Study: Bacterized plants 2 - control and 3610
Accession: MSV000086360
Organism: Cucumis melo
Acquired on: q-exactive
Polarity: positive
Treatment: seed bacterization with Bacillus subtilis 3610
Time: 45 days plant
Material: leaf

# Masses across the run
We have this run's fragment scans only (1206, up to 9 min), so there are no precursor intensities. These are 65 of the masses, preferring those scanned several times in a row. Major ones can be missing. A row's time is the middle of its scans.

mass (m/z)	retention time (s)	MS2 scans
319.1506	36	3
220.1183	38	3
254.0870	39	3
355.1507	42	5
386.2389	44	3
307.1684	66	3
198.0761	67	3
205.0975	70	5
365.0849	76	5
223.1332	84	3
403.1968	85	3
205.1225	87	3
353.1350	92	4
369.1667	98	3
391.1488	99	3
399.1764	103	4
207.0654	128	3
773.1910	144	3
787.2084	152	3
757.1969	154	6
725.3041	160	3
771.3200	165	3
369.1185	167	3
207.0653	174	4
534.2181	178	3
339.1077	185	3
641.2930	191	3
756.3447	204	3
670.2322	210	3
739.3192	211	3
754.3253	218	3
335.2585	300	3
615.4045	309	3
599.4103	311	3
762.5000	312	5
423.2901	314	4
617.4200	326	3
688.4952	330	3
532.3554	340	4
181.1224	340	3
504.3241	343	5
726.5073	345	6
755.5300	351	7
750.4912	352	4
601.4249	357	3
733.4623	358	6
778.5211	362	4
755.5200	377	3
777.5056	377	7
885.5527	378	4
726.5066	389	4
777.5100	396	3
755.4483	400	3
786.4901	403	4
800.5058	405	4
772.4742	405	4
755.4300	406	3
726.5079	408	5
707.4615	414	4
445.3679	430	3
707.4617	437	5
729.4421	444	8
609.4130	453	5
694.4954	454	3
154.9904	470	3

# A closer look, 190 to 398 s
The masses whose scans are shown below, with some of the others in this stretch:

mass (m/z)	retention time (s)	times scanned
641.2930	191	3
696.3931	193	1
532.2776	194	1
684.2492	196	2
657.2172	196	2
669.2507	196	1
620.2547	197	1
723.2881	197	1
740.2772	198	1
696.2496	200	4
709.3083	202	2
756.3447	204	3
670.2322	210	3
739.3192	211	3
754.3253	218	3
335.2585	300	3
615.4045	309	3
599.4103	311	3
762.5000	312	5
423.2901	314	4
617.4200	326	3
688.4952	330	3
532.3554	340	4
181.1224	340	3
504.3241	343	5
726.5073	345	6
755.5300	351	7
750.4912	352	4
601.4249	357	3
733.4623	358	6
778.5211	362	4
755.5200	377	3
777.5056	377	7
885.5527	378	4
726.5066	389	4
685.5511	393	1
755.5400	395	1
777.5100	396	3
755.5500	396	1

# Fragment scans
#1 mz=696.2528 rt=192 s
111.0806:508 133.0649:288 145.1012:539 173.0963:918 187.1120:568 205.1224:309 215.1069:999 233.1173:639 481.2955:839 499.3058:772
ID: Fragments with one fitting formula: 145.1012 C11H13+, 111.0806 C7H11O+. Formula candidates: C32H42NO16+ 0.14.

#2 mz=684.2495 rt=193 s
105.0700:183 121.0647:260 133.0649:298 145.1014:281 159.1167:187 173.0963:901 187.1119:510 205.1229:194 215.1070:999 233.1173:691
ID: Ion formula probably C31H42NO16+.
Peaks: 105.0700 C8H9+; 121.0647 C8H9O+; 133.0649 C9H9O+; 145.1014 C11H13+; 159.1167 C12H15+; 173.0963 C12H13O+; 187.1119 C13H15O+; 205.1229 C13H17O2+; 215.1070 C14H15O2+; 233.1173 C14H17O3+

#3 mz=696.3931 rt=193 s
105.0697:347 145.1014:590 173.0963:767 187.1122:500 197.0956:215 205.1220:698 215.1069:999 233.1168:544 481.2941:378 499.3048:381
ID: [M+NH4]+ of C36H54O12; probably arvenin III, CC(C)(O)C=CC(=O)C(C)(O)C1C(O)CC2(C)C3CC=C4C(CC(OC5OC(CO)C(O)C(O)C5O)C(=O)C4(C)C)C3(C)C(=O)CC12C or a near isomer. Class: Steroids and steroid derivatives.
Peaks: 105.0697 C8H9+; 145.1014 C11H13+; 173.0963 C12H13O+; 187.1122 C13H15O+; 197.0956 C14H13O+; 205.1220 C13H17O2+; 215.1069 C14H15O2+; 233.1168 C14H17O3+; 499.3048 C30H43O6+

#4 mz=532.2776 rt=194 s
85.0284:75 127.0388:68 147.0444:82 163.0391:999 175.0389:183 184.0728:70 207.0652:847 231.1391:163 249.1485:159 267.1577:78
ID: Fragments with one fitting formula: 127.0388 C6H7O3+, 85.0284 C4H5O2+.

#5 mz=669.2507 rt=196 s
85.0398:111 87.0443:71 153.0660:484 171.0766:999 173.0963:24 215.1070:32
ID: Fragments with one fitting formula: 171.0766 C7H11N2O3+, 153.0660 C7H9N2O2+, 87.0443 C4H7O2+, 85.0398 C3H5N2O+. Formula candidates: C30H41N2O15+ 0.33.

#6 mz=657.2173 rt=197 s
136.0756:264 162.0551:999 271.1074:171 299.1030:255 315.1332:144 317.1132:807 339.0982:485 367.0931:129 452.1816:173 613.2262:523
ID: Mass differences fit CO2 to 613.2262. Fragments with one fitting formula: 136.0756 C8H10NO+.

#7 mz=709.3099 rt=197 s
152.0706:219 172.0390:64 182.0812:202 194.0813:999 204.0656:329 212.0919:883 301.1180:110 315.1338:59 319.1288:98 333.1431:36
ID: Fragments with one fitting formula: 152.0706 C8H10NO2+. Formula candidates: C39H46N2NaO9+ 0.09.

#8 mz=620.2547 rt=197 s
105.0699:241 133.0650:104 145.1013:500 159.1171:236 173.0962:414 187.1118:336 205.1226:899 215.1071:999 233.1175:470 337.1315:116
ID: Ion C27H42NO15+, likely [M+NH4]+ of C27H38O15; structure open.
Peaks: 105.0699 C8H9+; 133.0650 C9H9O+; 145.1013 C11H13+; 159.1171 C12H15+; 173.0962 C12H13O+; 187.1118 C13H15O+; 205.1226 C13H17O2+; 215.1071 C14H15O2+; 233.1175 C14H17O3+; 337.1315 C20H19NO4+•

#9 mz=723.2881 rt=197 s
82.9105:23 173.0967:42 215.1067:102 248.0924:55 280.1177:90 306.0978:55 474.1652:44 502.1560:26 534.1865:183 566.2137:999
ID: Formula candidates: C36H43N4O12+ 0.09.

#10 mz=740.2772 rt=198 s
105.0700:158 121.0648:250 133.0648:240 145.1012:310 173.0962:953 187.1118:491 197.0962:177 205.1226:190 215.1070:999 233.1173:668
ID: Formula candidates: C34H46NO17+ 0.81. The first would be C34H42O17 as [M+NH4]+. If C34H46NO17+: fragments: 233.1173 C14H17O3+, 215.1070 C14H15O2+, 205.1226 C13H17O2+, 197.0962 C14H13O+, 187.1118 C13H15O+, 173.0962 C12H13O+, 145.1012 C11H13+, 133.0648 C9H9O+, 121.0648 C8H9O+, 105.0700 C8H9+.

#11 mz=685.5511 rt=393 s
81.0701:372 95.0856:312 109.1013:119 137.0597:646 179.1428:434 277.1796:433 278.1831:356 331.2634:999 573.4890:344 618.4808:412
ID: Fragments with one fitting formula: 109.1013 C8H13+, 95.0856 C7H11+, 81.0701 C6H9+. Formula candidates: C42H73N2O5+ 0.27.

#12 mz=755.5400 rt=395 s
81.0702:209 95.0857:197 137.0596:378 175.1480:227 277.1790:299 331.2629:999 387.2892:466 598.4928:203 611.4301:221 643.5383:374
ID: Fragments with one fitting formula: 95.0857 C7H11+, 81.0702 C6H9+.

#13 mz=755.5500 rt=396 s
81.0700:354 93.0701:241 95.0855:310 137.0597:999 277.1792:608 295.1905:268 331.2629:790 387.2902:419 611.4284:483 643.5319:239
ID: Fragments with one fitting formula: 95.0855 C7H11+, 93.0701 C7H9+, 81.0700 C6H9+.

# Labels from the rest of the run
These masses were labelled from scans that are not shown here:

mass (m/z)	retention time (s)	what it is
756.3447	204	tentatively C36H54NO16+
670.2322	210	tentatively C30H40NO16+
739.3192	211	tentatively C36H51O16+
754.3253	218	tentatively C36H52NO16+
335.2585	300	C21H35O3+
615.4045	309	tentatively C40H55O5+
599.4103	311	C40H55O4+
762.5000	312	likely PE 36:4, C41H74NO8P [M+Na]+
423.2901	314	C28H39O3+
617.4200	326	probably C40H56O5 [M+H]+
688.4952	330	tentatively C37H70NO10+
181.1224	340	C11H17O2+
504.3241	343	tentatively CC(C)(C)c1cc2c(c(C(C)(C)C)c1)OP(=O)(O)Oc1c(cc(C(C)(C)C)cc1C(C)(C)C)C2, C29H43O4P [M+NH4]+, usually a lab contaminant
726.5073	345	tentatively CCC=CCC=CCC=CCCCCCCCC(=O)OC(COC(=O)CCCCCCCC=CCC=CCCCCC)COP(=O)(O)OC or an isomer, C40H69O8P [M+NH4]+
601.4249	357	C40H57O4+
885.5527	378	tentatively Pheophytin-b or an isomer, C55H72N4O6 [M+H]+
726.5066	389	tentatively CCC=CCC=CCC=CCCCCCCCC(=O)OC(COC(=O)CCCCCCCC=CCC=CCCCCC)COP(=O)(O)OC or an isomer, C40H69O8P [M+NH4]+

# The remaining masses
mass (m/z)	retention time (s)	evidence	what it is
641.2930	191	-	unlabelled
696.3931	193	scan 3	likely arvenin III or an isomer, C36H54O12 [M+NH4]+
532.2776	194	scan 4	unlabelled
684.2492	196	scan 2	tentatively C31H42NO16+
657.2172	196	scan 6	unlabelled
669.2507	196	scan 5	unlabelled
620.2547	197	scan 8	probably C27H38O15 [M+NH4]+
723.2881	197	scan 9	unlabelled
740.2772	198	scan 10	unlabelled
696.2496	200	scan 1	unlabelled
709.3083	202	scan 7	unlabelled
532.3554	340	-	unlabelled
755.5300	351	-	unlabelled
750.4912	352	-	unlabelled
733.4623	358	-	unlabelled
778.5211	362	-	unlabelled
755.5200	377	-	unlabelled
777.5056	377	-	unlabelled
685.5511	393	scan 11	unlabelled
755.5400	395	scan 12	unlabelled
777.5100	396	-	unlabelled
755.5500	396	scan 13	unlabelled